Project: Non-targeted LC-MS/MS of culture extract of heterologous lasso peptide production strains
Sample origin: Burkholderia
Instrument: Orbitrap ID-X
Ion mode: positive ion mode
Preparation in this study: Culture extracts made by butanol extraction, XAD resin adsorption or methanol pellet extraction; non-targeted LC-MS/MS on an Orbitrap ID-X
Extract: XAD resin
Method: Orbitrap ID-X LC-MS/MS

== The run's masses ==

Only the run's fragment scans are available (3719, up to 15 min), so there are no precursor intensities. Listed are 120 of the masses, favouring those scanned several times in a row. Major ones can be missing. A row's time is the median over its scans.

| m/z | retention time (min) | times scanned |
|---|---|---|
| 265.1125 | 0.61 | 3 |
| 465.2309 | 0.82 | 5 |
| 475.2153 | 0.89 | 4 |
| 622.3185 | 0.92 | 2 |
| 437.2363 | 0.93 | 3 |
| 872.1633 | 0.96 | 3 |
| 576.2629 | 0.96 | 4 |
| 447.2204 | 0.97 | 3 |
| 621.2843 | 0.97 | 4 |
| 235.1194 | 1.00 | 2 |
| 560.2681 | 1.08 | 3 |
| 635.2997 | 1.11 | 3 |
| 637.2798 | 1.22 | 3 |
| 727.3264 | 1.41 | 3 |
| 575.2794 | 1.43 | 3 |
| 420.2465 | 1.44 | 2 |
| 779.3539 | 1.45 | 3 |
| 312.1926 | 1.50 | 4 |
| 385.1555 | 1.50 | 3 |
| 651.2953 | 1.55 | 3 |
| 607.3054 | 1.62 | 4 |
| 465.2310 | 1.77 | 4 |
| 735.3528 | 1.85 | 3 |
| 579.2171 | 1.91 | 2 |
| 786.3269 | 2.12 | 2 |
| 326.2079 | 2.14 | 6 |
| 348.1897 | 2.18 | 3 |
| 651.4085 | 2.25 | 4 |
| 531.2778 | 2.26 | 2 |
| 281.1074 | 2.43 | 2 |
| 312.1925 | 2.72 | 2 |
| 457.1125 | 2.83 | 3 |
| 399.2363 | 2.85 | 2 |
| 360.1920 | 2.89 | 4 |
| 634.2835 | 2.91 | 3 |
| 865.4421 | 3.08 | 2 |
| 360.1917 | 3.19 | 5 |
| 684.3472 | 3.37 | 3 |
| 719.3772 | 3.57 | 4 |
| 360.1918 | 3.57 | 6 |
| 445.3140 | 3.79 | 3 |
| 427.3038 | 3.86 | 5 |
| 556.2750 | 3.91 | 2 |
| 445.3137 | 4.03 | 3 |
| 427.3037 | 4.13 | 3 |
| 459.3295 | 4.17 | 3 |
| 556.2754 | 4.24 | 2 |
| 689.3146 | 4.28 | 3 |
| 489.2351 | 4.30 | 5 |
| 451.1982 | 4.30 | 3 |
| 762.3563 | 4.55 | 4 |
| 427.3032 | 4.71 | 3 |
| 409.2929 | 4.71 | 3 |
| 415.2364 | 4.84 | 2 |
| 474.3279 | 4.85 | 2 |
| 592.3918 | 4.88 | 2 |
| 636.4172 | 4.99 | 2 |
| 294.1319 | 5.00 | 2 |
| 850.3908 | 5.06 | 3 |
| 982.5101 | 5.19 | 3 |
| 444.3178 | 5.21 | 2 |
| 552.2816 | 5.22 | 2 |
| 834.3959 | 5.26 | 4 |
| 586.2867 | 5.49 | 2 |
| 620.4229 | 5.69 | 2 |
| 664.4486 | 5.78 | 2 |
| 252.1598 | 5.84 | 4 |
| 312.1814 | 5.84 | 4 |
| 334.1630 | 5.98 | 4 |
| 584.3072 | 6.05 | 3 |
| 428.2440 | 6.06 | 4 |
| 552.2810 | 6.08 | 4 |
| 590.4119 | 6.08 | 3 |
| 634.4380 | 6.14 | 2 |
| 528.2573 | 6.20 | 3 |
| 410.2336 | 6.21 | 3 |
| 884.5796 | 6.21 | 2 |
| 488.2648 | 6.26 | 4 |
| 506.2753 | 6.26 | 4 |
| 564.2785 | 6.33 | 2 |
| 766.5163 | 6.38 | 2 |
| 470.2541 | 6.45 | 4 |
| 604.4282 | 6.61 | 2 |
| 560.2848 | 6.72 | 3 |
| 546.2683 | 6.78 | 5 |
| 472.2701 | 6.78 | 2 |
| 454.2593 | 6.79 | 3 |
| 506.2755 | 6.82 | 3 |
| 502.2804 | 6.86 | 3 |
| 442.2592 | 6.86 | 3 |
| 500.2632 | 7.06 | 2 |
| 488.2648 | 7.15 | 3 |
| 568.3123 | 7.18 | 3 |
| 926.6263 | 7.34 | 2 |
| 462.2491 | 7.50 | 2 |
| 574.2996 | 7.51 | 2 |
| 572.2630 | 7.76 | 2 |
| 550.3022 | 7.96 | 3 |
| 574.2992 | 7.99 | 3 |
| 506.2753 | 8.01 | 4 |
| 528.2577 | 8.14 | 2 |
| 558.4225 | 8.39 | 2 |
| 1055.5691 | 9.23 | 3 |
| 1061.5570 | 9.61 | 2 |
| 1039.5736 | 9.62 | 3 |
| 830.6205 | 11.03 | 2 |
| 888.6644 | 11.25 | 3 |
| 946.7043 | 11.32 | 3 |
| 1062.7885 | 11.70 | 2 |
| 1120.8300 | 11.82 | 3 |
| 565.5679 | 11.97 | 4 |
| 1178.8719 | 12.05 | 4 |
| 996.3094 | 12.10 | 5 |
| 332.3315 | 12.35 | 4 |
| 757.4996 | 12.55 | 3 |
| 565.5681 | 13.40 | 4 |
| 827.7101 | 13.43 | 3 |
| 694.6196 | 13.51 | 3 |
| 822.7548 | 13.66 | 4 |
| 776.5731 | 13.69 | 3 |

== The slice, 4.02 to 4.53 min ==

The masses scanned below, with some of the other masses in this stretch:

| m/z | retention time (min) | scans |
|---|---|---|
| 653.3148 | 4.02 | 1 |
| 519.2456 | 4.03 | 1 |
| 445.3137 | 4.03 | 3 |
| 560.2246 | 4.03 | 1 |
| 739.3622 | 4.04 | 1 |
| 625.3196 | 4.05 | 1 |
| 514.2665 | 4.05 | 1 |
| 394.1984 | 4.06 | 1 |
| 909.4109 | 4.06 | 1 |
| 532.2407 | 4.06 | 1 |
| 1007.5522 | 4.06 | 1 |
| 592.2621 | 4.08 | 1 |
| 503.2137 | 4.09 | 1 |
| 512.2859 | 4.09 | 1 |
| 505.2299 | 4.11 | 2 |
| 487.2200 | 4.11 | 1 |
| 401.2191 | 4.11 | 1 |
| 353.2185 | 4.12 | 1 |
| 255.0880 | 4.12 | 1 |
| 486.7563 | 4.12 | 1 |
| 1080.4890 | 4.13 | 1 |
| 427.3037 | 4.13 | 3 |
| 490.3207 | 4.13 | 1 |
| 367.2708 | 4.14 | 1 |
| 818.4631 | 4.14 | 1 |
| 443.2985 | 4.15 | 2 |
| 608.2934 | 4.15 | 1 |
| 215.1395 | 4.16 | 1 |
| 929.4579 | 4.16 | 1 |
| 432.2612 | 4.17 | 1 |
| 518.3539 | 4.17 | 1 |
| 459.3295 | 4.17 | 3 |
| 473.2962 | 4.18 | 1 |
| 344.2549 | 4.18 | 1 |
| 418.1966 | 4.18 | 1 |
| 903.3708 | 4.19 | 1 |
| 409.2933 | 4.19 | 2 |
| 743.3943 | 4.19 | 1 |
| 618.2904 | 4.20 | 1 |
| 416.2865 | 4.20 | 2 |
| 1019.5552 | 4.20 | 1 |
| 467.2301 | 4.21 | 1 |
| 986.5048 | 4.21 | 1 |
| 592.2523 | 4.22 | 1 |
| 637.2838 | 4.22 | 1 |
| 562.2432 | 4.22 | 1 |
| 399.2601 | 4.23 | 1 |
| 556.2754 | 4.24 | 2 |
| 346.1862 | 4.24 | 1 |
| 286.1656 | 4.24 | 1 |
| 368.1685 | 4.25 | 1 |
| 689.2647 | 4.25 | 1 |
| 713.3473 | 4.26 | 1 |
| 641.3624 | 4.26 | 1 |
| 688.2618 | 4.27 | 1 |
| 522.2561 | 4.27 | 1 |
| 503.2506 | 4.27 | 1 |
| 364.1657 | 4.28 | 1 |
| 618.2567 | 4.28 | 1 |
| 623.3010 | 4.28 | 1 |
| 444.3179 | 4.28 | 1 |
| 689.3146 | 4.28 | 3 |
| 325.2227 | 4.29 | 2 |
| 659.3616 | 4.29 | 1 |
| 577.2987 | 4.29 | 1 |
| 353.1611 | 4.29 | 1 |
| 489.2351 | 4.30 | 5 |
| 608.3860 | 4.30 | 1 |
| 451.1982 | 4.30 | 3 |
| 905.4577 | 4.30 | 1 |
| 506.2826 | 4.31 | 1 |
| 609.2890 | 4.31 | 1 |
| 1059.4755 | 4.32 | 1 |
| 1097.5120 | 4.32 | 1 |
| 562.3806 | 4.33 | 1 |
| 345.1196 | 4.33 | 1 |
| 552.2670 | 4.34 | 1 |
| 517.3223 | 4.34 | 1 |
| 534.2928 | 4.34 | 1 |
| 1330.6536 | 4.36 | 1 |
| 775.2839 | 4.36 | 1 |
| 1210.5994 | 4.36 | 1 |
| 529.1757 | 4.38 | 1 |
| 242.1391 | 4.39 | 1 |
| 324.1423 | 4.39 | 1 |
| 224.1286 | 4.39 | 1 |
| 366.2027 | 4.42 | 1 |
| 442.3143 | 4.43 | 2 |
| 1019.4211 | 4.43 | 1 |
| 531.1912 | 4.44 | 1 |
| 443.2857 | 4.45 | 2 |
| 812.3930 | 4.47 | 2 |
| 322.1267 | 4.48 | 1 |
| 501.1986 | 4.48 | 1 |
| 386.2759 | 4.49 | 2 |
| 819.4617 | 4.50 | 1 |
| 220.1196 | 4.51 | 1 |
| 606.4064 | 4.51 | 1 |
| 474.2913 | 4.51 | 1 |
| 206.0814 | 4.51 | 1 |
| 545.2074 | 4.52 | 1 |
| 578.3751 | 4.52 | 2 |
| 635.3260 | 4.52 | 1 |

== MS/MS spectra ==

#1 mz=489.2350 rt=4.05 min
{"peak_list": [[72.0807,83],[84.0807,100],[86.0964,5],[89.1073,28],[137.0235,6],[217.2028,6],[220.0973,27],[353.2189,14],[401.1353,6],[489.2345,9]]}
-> Likely Cepaciachelin, NCCCCNC(=O)C(CCCCNC(=O)c1cccc(O)c1O)NC(=O)c1cccc(O)c1O (C24H32N4O7, [M+H]+). (p = 0.73). Class: Benzene and substituted derivatives.
Annotated peaks: 72.0807 C4H10N+; 84.0807 C5H10N+; 86.0964 C5H12N+; 89.1073 C4H13N2+; 137.0235 C7H5O3+; 217.2028 C10H25N4O+; 220.0973 C12H14NO3+; 353.2189 C17H29N4O4+; 401.1353 C20H21N2O7+ (loss of C4H12N2); 489.2345 C24H33N4O7+ precursor
Chance of each structure for C24H32N4O7 [M+H]+: Cepaciachelin, NCCCCNC(=O)C(CCCCNC(=O)c1cccc(O)c1O)NC(=O)c1cccc(O)c1O (73%); something else (27%)

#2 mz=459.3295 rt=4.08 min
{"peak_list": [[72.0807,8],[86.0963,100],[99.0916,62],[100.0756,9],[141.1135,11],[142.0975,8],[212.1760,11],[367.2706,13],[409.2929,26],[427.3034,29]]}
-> Ranked ion formulas (unconfirmed): C21H43N6O5+, score 0.20. Neutral losses: CH4O to 427.3034. Small ions: 142.0975 C6H12N3O+, 141.1135 C6H13N4+, 100.0756 C5H10NO+, 99.0916 C5H11N2+, 86.0963 C5H12N+, 72.0807 C4H10N+. Commonly read as 86.0963 (leucine or isoleucine immonium), though other structures fit.

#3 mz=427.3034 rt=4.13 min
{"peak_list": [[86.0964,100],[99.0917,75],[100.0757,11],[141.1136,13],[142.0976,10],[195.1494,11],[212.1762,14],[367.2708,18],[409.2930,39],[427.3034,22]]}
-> Level 2: leupeptin | C20H38N6O4 | [M+H]+ | CC(=O)NC(CC(C)C)C(=O)NC(CC(C)C)C(=O)NC(C=O)CCCN=C(N)N Regioisomers cannot be ruled out by MS2.
Annotated peaks: 86.0964 C5H12N+; 99.0917 C5H11N2+; 100.0757 C5H10NO+; 141.1136 C6H13N4+; 142.0976 C6H12N3O+; 195.1494 C11H19N2O+; 212.1762 C11H22N3O+; 367.2708 C19H35N4O3+ (loss of CH4N2O); 409.2930 C20H37N6O3+ (loss of H2O); 427.3034 C20H39N6O4+ precursor

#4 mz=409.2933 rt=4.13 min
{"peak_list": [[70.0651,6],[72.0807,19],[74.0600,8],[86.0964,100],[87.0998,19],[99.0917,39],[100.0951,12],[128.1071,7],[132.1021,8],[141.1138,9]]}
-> Appears at about the same time as scan 3, and the two masses fit one molecule, C20H38N6O4, as [M+H]+ there and [M+H-H2O]+ here. That would make the ion C20H37N6O3+.
Annotated peaks: 70.0651 C4H8N+; 72.0807 C4H10N+; 74.0600 C3H8NO+; 86.0964 C5H12N+; 99.0917 C5H11N2+; 128.1071 C7H14NO+; 132.1021 C6H14NO2+; 141.1138 C6H13N4+

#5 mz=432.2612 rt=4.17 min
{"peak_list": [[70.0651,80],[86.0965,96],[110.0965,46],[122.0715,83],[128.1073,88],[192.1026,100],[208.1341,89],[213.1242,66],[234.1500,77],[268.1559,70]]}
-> Tentative composition C20H35N5NaO4+. This ion alone may not settle the call. (p = 0.52).
Annotated peaks: 70.0651 C4H8N+; 86.0965 C5H12N+; 110.0965 C7H12N+; 122.0715 C6H8N3+; 128.1073 C7H14NO+; 192.1026 C11H14NO2+; 208.1341 C12H18NO2+; 234.1500 C14H20NO2+; 268.1559 C15H21N2NaO+•

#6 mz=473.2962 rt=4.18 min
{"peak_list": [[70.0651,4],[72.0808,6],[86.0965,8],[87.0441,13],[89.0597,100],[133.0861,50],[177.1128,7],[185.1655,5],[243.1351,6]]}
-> Tentative composition C21H45O11+. (p = 0.82).
Annotated peaks: 87.0441 C4H7O2+; 89.0597 C4H9O2+; 177.1128 C8H17O4+

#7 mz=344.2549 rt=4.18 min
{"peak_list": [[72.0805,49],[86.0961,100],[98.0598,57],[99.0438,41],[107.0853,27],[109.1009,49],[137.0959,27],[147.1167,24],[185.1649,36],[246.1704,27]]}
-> Likely formula C17H33N3O4 ([M+H]+, ion C17H34N3O4+). A better scan would help confirm this. (p = 0.81).
Annotated peaks: 72.0805 C4H10N+; 86.0961 C5H12N+; 98.0598 C5H8NO+; 99.0438 C5H7O2+; 107.0853 C8H11+; 109.1009 C8H13+; 137.0959 C9H13O+; 147.1167 C11H15+; 185.1649 C10H21N2O+; 246.1704 C12H24NO4+ (loss of C5H10N2)

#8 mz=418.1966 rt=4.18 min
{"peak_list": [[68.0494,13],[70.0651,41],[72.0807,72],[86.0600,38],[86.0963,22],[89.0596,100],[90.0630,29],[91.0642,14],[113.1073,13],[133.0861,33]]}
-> Small ions: 113.1073 C6H13N2+, 89.0596 C4H9O2+, 86.0963 C5H12N+, 86.0600 C4H8NO+, 72.0807 C4H10N+, 70.0651 C4H8N+, 68.0494 C4H6N+. Commonly read as 89.0596 (polyethylene glycol unit), 86.0963 (leucine or isoleucine immonium), 70.0651 (proline immonium), though other structures fit.

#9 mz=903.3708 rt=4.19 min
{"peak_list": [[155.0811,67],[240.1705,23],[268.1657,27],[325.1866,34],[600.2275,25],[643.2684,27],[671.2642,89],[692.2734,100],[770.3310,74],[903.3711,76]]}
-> Unassigned.

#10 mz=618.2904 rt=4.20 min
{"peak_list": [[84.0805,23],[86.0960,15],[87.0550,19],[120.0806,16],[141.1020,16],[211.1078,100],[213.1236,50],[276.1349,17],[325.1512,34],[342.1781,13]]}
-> Small ions: 120.0806 C8H10N+, 87.0550 C3H7N2O+, 86.0960 C5H12N+, 84.0805 C5H10N+. Commonly read as 120.0806 (phenylalanine immonium), 84.0805 (lysine or pipecolate immonium), though other structures fit.

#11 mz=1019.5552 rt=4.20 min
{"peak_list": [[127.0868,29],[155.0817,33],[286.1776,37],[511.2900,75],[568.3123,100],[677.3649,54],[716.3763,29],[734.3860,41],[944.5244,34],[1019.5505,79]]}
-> Neutral losses: C2H5NO2 to 944.5244. Small ions: 155.0817 C7H11N2O2+, 127.0868 C6H11N2O+.

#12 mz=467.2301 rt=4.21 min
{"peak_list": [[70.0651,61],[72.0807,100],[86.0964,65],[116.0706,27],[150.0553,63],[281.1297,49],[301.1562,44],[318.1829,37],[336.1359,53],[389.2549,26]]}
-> Ranked ion formulas (unconfirmed): C25H31N4O5+, score 0.53. If right, neutral C25H30N4O5, [M+H]+. Assuming C25H31N4O5+: assigned ions: 281.1297 C17H17N2O2+, 150.0553 C8H8NO2+, 116.0706 C5H10NO2+, 86.0964 C5H12N+, 72.0807 C4H10N+, 70.0651 C4H8N+.

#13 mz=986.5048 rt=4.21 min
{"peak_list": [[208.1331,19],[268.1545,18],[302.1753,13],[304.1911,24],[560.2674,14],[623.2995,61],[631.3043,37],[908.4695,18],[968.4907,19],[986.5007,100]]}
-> Neutral losses: H2O to 968.4907.

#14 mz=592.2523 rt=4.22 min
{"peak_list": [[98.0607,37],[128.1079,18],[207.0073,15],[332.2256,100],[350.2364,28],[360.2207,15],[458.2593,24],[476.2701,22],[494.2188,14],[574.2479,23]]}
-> Small ions: 98.0607 C5H8NO+.

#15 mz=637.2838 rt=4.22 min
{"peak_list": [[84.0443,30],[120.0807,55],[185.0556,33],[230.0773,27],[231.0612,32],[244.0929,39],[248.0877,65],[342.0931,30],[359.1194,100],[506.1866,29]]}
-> Tentative composition C28H41N6O11+. (p = 0.57).
Annotated peaks: 84.0443 C4H6NO+; 120.0807 C8H10N+; 185.0556 C7H9N2O4+; 230.0773 C8H12N3O5+; 231.0612 C8H11N2O6+; 244.0929 C9H14N3O5+; 248.0877 C8H14N3O6+; 342.0931 C13H16N3O8+; 359.1194 C13H19N4O8+; 506.1866 C22H28N5O9+

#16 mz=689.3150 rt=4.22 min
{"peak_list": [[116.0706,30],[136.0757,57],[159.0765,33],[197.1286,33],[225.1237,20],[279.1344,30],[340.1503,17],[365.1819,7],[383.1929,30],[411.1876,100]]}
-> Likely formula C32H44N6O11 ([M+H]+, ion C32H45N6O11+). (p = 0.97). Class: Polypeptides.
Annotated peaks: 116.0706 C5H10NO2+; 136.0757 C8H10NO+; 159.0765 C6H11N2O3+; 197.1286 C10H17N2O2+; 225.1237 C11H17N2O3+; 340.1503 C15H22N3O6+

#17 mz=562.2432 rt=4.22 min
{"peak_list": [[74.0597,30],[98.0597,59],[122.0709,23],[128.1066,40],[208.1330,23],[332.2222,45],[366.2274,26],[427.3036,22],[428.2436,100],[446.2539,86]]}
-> Ranked ion formulas (unconfirmed): C30H37NNaO8+, score 0.22. Small ions: 122.0709 C6H8N3+, 74.0597 C3H8NO+.

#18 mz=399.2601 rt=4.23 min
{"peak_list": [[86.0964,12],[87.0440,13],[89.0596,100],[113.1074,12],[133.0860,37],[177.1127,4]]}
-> Ranked ion formulas (unconfirmed): C19H35N4O5+, score 0.13. Small ions: 113.1074 C6H13N2+, 89.0596 C4H9O2+, 87.0440 C4H7O2+, 86.0964 C5H12N+. Commonly read as 89.0596 (polyethylene glycol unit), though other structures fit.

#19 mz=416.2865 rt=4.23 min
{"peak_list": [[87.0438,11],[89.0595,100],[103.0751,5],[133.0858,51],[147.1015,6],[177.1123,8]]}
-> Likely formula C18H38O9 ([M+NH4]+, ion C18H42NO9+). (p = 0.98). Class: Organooxygen compounds.
Annotated peaks: 87.0438 C4H7O2+; 89.0595 C4H9O2+; 103.0751 C5H11O2+; 147.1015 C7H15O3+; 177.1123 C8H17O4+
Chance of each structure for C18H38O9 [M+NH4]+: CC(O)COC(C)COCCOCCOCCOCCOCCOCCO (in silico) (13%); COCCOCCOCCOCCOCCOCCOCCOCCCO (5%); COCCOCCOCCOCCOCCOCCOCCOCCOC (5%); CC(CO)OCC(C)OCCOCCOCCOCCOCCOCCO (in silico) (3%); something else (74%)

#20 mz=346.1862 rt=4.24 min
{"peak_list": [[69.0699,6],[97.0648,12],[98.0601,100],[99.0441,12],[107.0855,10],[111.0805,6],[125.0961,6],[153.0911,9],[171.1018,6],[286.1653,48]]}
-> Likely formula C16H27NO7 ([M+H]+, ion C16H28NO7+). (p = 0.83).
Annotated peaks: 69.0699 C5H9+; 97.0648 C6H9O+; 98.0601 C5H8NO+; 99.0441 C5H7O2+; 107.0855 C8H11+; 111.0805 C7H11O+; 125.0961 C8H13O+; 153.0911 C9H13O2+; 171.1018 C9H15O3+; 286.1653 C14H24NO5+ (loss of C2H4O2)

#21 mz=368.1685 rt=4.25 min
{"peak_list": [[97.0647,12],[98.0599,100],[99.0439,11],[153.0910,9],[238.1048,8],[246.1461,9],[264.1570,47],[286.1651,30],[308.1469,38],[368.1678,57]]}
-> Comes out with scan 20, and together they fit one molecule, C16H27NO7, as [M+H]+ there and [M+Na]+ here. So this ion is probably C16H27NNaO7+.
Annotated peaks: 97.0647 C6H9O+; 98.0599 C5H8NO+; 99.0439 C5H7O2+; 153.0910 C9H13O2+; 238.1048 C10H17NNaO4+; 246.1461 C13H21NNaO2+; 264.1570 C13H23NNaO3+; 286.1651 C14H24NO5+ (loss of C2H3NaO2); 308.1469 C14H23NNaO5+ (loss of C2H4O2); 368.1678 C16H27NNaO7+ precursor

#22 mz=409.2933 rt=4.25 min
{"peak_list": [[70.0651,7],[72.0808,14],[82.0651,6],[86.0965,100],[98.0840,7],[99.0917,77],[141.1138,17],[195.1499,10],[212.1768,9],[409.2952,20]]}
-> Comes out with scan 3, and the two masses fit one molecule, C20H38N6O4, as [M+H]+ there and [M+H-H2O]+ here. So this ion is probably C20H37N6O3+.
Annotated peaks: 82.0651 C5H8N+; 86.0965 C5H12N+; 99.0917 C5H11N2+; 141.1138 C6H13N4+; 195.1499 C11H19N2O+; 409.2952 C20H37N6O3+ precursor

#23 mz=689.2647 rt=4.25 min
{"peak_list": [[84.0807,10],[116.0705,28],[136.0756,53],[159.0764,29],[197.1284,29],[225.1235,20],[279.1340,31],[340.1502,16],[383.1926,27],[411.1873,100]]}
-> Small ions: 159.0764 C6H11N2O3+, 136.0756 C8H10NO+, 116.0705 C5H10NO2+, 84.0807 C5H10N+. Commonly read as 136.0756 (tyrosine immonium), though other structures fit.

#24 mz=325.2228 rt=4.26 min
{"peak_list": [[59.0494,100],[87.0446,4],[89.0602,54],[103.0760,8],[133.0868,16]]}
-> Likely formula C15H32O7 ([M+H]+, ion C15H33O7+). (p = 0.97). Class: Organooxygen compounds.
Annotated peaks: 59.0494 C3H7O+; 87.0446 C4H7O2+; 89.0602 C4H9O2+; 103.0760 C5H11O2+
Chance of each structure for C15H32O7 [M+H]+: OCCCOCCCOCCCOCCOCCOCCO (in silico) (6%); CCOCCOCCOCCOCCOCCOCCOC (5%); COCCOCCCOCCOCCOCCOCCOC (in silico) (3%); something else (86%)

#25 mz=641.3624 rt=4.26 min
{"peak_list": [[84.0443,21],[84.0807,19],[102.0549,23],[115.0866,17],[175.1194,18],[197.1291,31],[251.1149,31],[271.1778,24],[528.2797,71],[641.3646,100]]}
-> Small ions: 115.0866 C5H11N2O+, 102.0549 C4H8NO2+, 84.0807 C5H10N+, 84.0443 C4H6NO+. Commonly read as 84.0807 (lysine or pipecolate immonium), 84.0443 (glutamate or glutamine fragment), though other structures fit.

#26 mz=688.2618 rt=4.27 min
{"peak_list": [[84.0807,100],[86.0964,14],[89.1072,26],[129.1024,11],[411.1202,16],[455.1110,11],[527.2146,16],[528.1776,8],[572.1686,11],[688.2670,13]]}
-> Small ions: 129.1024 C6H13N2O+, 89.1072 C4H13N2+, 86.0964 C5H12N+, 84.0807 C5H10N+. Commonly read as 84.0807 (lysine or pipecolate immonium), though other structures fit.

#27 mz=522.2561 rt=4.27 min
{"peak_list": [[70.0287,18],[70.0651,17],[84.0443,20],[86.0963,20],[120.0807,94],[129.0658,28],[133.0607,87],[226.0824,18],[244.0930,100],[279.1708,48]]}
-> Tentative composition C24H36N5O8+. This ion alone may not settle the call. (p = 0.67).
Annotated peaks: 70.0287 C3H4NO+; 70.0651 C4H8N+; 84.0443 C4H6NO+; 86.0963 C5H12N+; 120.0807 C8H10N+; 129.0658 C5H9N2O2+; 133.0607 C4H9N2O3+; 226.0824 C9H12N3O4+; 244.0930 C9H14N3O5+; 279.1708 C15H23N2O3+

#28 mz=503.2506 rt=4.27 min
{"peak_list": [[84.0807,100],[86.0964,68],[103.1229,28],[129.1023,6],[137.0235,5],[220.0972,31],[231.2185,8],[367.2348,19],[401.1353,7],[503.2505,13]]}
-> Likely formula C25H34N4O7 ([M+H]+, ion C25H35N4O7+). (p = 1.00).
Annotated peaks: 84.0807 C5H10N+; 86.0964 C5H12N+; 103.1229 C5H15N2+; 129.1023 C6H13N2O+; 137.0235 C7H5O3+; 220.0972 C12H14NO3+; 231.2185 C11H27N4O+; 367.2348 C18H31N4O4+; 401.1353 C20H21N2O7+; 503.2505 C25H35N4O7+ precursor
Chance of each structure for C25H34N4O7 [M+H]+: NCCCCCNC(=O)C(CCCCNC(=O)c1cccc(O)c1O)NC(=O)c1cccc(O)c1O (in silico) (12%); CNCCCCNC(=O)C(CCCCNC(=O)c1cccc(O)c1O)NC(=O)c1cccc(O)c1O (in silico) (8%); something else (80%)

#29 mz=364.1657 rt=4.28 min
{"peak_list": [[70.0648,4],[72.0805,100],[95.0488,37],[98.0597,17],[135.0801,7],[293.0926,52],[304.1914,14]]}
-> Tentative composition C21H22N3O3+. (p = 0.58).
Annotated peaks: 70.0648 C4H8N+; 72.0805 C4H10N+; 95.0488 C6H7O+; 98.0597 C5H8NO+; 135.0801 C9H11O+; 293.0926 C17H13N2O3+ (loss of C4H9N)
Chance of each structure for C21H21N3O3 [M+H]+: Cc1cccc(NC(=O)Cc2noc3ccccc23)c1C(=O)N1CCCC1 (9%); CN(C)CCOC(=O)c1ccccc1N=Nc1c(O)ccc2ccccc12 (6%); Protuboxepin B, CC(C)C1NC(=O)C(Cc2ccccc2)n2c1nc1c(c2=O)C=CC=CO1 (3%); something else (82%)

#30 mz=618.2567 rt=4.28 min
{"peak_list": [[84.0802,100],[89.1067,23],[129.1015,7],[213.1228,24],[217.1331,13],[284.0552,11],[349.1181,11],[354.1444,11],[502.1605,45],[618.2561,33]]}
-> Ranked ion formulas (unconfirmed): C32H36N5O8+, score 0.17. Small ions: 89.1067 C4H13N2+, 84.0802 C5H10N+. Commonly read as 84.0802 (lysine or pipecolate immonium), though other structures fit.

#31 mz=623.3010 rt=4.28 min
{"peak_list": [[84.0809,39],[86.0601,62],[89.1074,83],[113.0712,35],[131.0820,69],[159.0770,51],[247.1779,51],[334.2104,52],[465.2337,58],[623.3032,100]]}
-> Likely formula C23H42N8O12 ([M+H]+, ion C23H43N8O12+). (p = 0.95). Class: Carboxylic acids and derivatives.
Annotated peaks: 84.0809 C5H10N+; 86.0601 C4H8NO+; 89.1074 C4H13N2+; 113.0712 C5H9N2O+; 131.0820 C5H11N2O2+; 159.0770 C6H11N2O3+; 623.3032 C23H43N8O12+ precursor
Chance of each structure for C23H42N8O12 [M+H]+: Malleobactin X, NCCCCNC(=O)C(CCCN(O)C=O)NC(=O)C(CO)NC(=O)C(NC(=O)C(N)CCCN(O)C=O)C(O)C(=O)O (18%); Malleobactin B, NCCCCNC(=O)C(CCCN(O)C=O)NC(=O)C(CO)NC(=O)C(NC(=O)C(CCCNO)NC=O)C(O)C(=O)O (15%); something else (67%)

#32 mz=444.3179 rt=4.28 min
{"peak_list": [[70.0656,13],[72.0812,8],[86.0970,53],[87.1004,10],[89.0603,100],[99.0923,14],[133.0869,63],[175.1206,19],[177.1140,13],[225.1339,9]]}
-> Tentative composition C20H46NO9+. (p = 0.56).
Annotated peaks: 70.0656 C4H8N+; 72.0812 C4H10N+; 86.0970 C5H12N+; 89.0603 C4H9O2+; 177.1140 C11H15NO+•; 225.1339 C9H21O6+

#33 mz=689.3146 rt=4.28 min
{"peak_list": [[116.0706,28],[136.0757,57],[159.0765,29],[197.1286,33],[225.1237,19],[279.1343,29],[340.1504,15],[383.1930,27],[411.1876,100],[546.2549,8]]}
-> Likely formula C32H44N6O11 ([M+H]+, ion C32H45N6O11+). (p = 0.97). Class: Polypeptides.
Annotated peaks: 116.0706 C5H10NO2+; 136.0757 C8H10NO+; 159.0765 C6H11N2O3+; 197.1286 C10H17N2O2+; 225.1237 C11H17N2O3+; 340.1504 C15H22N3O6+; 546.2549 C26H36N5O8+

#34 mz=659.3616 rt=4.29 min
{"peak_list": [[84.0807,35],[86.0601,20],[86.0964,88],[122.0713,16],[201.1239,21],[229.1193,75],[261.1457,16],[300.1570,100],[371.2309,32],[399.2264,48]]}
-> Small ions: 122.0713 C6H8N3+, 86.0964 C5H12N+, 86.0601 C4H8NO+, 84.0807 C5H10N+. Commonly read as 86.0964 (leucine or isoleucine immonium), 84.0807 (lysine or pipecolate immonium), though other structures fit.

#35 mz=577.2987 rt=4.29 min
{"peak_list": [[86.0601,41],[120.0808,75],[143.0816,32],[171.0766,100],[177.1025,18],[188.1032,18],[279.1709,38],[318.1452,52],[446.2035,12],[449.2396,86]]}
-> Likely formula C27H40N6O8 ([M+H]+, ion C27H41N6O8+). (p = 0.95). Class: Carboxylic acids and derivatives.
Annotated peaks: 86.0601 C4H8NO+; 120.0808 C8H10N+; 143.0816 C6H11N2O2+; 171.0766 C7H11N2O3+; 177.1025 C10H13N2O+; 188.1032 C7H14N3O3+; 279.1709 C15H23N2O3+; 318.1452 C16H20N3O4+; 446.2035 C21H28N5O6+; 449.2396 C22H33N4O6+

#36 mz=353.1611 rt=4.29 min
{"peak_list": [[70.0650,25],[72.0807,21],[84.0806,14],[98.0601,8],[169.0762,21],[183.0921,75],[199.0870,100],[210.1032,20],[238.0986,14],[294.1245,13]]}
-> Ranked ion formulas (unconfirmed): C19H21N4O3+, score 0.79. If right, neutral C19H20N4O3, [M+H]+. Assuming C19H21N4O3+: assigned ions: 294.1245 C17H16N3O2+, 238.0986 C14H12N3O+, 210.1032 C13H12N3+, 199.0870 C12H11N2O+, 183.0921 C12H11N2+, 169.0762 C11H9N2+, 98.0601 C5H8NO+, 84.0806 C5H10N+, 72.0807 C4H10N+, 70.0650 C4H8N+.

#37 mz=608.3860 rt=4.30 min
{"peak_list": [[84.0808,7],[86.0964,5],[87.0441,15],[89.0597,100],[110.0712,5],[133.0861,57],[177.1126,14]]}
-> Composition C26H58NO14+; not identified further. (p = 0.99). Class: Organooxygen compounds.
Annotated peaks: 87.0441 C4H7O2+; 89.0597 C4H9O2+; 177.1126 C8H17O4+

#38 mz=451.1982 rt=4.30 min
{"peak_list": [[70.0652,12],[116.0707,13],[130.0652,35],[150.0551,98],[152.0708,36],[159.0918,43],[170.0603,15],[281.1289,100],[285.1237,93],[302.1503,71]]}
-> Likely formula C24H26N4O5 ([M+H]+, ion C24H27N4O5+). (p = 0.97).
Annotated peaks: 70.0652 C4H8N+; 116.0707 C5H10NO2+; 130.0652 C9H8N+; 150.0551 C8H8NO2+; 152.0708 C8H10NO2+; 159.0918 C10H11N2+; 170.0603 C11H8NO+; 281.1289 C17H17N2O2+; 285.1237 C16H17N2O3+; 302.1503 C16H20N3O3+

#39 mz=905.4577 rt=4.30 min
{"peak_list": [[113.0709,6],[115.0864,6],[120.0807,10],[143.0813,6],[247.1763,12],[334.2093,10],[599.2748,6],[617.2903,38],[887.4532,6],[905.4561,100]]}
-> Small ions: 143.0813 C6H11N2O2+, 120.0807 C8H10N+, 115.0864 C5H11N2O+, 113.0709 C5H9N2O+. Commonly read as 120.0807 (phenylalanine immonium), though other structures fit.

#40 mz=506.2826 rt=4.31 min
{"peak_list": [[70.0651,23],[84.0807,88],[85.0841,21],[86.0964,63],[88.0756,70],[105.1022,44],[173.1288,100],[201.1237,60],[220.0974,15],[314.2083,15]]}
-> Ranked ion formulas (unconfirmed): C21H40N5O9+, score 0.11. Small ions: 173.1288 C8H17N2O2+, 105.1022 C4H13N2O+, 88.0756 C4H10NO+, 86.0964 C5H12N+, 84.0807 C5H10N+, 70.0651 C4H8N+. Commonly read as 86.0964 (leucine or isoleucine immonium), 84.0807 (lysine or pipecolate immonium), 70.0651 (proline immonium), though other structures fit.

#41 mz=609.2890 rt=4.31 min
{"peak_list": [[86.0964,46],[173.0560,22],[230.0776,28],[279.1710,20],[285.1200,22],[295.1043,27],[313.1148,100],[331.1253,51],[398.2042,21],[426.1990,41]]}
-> Likely formula C27H40N6O10 ([M+H]+, ion C27H41N6O10+). (p = 0.98). Class: Polypeptides.
Annotated peaks: 86.0964 C5H12N+; 173.0560 C6H9N2O4+; 230.0776 C8H12N3O5+; 279.1710 C15H23N2O3+; 285.1200 C11H17N4O5+; 295.1043 C12H15N4O5+; 313.1148 C12H17N4O6+; 331.1253 C12H19N4O7+; 398.2042 C17H28N5O6+; 426.1990 C18H28N5O7+

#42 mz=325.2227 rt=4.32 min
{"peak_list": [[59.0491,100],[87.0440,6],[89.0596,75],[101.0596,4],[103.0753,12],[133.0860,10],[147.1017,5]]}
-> Likely formula C15H32O7 ([M+H]+, ion C15H33O7+). (p = 0.98). Class: Organooxygen compounds.
Annotated peaks: 59.0491 C3H7O+; 87.0440 C4H7O2+; 89.0596 C4H9O2+; 101.0596 C5H9O2+; 103.0753 C5H11O2+; 147.1017 C7H15O3+
Chance of each structure for C15H32O7 [M+H]+: OCCCOCCCOCCCOCCOCCOCCO (in silico) (6%); CCOCCOCCOCCOCCOCCOCCOC (5%); COCCOCCCOCCOCCOCCOCCOC (in silico) (3%); something else (86%)

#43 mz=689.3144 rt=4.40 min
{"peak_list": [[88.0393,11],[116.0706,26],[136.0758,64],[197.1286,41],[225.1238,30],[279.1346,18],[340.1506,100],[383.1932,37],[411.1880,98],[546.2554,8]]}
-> Likely formula C32H44N6O11 ([M+H]+, ion C32H45N6O11+). (p = 0.98). Class: Polypeptides.
Annotated peaks: 88.0393 C3H6NO2+; 116.0706 C5H10NO2+; 136.0758 C8H10NO+; 197.1286 C10H17N2O2+; 225.1238 C11H17N2O3+; 340.1506 C15H22N3O6+; 383.1932 C17H27N4O6+; 546.2554 C26H36N5O8+

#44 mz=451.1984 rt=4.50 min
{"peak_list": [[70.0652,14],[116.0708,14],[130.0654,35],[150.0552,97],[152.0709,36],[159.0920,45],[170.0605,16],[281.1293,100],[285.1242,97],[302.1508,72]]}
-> Likely formula C24H26N4O5 ([M+H]+, ion C24H27N4O5+). (p = 0.97).
Annotated peaks: 70.0652 C4H8N+; 116.0708 C5H10NO2+; 130.0654 C9H8N+; 150.0552 C8H8NO2+; 152.0709 C8H10NO2+; 159.0920 C10H11N2+; 170.0605 C11H8NO+; 281.1293 C17H17N2O2+; 285.1242 C16H17N2O3+; 302.1508 C16H20N3O3+

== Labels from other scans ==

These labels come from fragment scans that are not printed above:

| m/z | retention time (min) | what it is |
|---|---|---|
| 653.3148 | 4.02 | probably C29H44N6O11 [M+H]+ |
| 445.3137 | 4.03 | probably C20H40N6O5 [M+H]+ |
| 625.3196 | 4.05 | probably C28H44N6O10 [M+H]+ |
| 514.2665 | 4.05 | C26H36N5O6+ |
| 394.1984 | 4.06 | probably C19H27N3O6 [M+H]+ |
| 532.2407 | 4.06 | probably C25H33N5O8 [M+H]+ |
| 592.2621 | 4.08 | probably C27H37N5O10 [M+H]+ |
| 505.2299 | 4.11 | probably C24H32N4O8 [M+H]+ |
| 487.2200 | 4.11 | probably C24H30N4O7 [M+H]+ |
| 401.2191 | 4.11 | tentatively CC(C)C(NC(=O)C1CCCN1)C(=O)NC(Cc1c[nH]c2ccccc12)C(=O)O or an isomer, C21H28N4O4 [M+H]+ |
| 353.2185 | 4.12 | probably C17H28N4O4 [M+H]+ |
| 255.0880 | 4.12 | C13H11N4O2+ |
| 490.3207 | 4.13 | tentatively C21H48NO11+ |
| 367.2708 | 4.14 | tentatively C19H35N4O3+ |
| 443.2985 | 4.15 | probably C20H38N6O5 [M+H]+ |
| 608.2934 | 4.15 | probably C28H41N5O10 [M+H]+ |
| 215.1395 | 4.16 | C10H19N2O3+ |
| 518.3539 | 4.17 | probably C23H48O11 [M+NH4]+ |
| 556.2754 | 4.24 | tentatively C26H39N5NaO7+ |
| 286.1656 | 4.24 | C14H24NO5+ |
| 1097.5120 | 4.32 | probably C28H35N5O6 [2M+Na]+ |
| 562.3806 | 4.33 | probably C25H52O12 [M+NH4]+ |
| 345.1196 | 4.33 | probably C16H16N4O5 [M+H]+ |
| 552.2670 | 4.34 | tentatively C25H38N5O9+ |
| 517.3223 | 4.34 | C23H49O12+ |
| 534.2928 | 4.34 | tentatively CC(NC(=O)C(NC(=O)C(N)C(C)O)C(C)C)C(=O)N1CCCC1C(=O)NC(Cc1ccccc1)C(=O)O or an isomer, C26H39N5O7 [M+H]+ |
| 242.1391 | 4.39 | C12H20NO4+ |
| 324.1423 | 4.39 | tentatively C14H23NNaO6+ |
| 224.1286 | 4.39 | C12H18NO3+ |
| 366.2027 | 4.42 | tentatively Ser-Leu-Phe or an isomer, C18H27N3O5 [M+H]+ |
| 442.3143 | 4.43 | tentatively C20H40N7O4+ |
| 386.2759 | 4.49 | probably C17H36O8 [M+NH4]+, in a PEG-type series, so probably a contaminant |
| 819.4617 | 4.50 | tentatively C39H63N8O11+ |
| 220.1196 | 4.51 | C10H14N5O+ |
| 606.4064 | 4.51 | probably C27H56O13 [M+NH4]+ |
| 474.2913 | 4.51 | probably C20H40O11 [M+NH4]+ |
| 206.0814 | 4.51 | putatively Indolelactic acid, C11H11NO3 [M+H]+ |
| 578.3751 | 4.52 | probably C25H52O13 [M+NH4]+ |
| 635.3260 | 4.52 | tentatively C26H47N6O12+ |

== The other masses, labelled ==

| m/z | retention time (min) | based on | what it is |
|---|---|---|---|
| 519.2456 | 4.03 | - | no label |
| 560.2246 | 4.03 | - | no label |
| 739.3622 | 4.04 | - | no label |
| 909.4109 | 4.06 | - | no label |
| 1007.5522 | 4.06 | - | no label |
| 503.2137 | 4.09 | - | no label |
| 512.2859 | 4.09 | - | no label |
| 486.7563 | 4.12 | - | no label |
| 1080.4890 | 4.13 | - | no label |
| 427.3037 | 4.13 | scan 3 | putatively leupeptin or an isomer, C20H38N6O4 [M+H]+ |
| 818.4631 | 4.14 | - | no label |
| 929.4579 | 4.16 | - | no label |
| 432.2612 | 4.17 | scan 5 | tentatively C20H35N5NaO4+ |
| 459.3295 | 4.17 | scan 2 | no label |
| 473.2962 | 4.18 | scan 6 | tentatively C21H45O11+ |
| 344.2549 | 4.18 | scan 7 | probably C17H33N3O4 [M+H]+ |
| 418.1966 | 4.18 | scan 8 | no label |
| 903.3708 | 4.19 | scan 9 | no label |
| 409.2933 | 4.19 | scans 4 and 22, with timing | probably [M+H-H2O]+ of the molecule that gives 427.3037 (putatively leupeptin or an isomer) |
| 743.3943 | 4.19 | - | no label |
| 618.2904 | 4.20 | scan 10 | no label |
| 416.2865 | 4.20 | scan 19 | probably C18H38O9 [M+NH4]+ |
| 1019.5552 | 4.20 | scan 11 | no label |
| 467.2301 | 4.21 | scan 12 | no label |
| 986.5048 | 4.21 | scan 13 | no label |
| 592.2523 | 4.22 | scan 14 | no label |
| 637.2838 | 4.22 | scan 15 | tentatively C28H41N6O11+ |
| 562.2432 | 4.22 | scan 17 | no label |
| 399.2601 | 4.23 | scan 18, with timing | probably [M+H]+ of the molecule that gives 416.2865 (C18H38O9) |
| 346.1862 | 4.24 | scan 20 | probably C16H27NO7 [M+H]+ |
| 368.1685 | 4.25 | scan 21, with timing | probably [M+Na]+ of the molecule that gives 346.1862 (C16H27NO7) |
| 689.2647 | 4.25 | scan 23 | no label |
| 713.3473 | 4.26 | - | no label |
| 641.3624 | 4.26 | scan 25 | no label |
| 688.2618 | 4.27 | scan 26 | no label |
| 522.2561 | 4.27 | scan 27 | tentatively C24H36N5O8+ |
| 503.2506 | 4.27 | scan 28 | probably C25H34N4O7 [M+H]+ |
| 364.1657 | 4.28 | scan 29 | tentatively C21H22N3O3+ |
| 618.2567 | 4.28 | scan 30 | no label |
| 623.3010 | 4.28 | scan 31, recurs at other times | probably C23H42N8O12 [M+H]+ (perhaps background, or a peak's tail) |
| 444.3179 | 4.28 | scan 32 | tentatively C20H46NO9+ |
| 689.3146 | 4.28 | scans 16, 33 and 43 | probably C32H44N6O11 [M+H]+ |
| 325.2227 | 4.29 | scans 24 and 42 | probably C15H32O7 [M+H]+ |
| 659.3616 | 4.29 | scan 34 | no label |
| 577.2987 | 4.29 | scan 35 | probably C27H40N6O8 [M+H]+ |
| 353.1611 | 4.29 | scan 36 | no label |
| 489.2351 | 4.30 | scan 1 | likely Cepaciachelin, C24H32N4O7 [M+H]+ |
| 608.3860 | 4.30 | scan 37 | C26H58NO14+ |
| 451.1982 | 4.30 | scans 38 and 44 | probably C24H26N4O5 [M+H]+ |
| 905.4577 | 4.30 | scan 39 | no label |
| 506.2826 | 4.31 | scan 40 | no label |
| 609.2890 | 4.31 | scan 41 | probably C27H40N6O10 [M+H]+ |
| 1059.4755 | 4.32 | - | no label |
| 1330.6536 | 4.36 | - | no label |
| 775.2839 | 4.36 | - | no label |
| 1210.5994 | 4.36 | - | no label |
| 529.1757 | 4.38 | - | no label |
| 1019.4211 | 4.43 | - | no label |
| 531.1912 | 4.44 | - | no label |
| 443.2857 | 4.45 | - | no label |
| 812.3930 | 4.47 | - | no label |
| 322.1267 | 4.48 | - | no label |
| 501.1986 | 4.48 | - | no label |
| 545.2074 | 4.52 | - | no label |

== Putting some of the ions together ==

- At 4.13 min, 2 masses probably come from one molecule, putatively leupeptin or an isomer (C20H38N6O4): 427.3037 [M+H]+ and 409.2933 [M+H-H2O]+.
- At 4.20 min, 2 masses probably come from one molecule, C18H38O9: 416.2865 [M+NH4]+ and 399.2601 [M+H]+.
- At 4.24 min, 2 masses probably come from one molecule, C16H27NO7: 346.1862 [M+H]+ and 368.1685 [M+Na]+.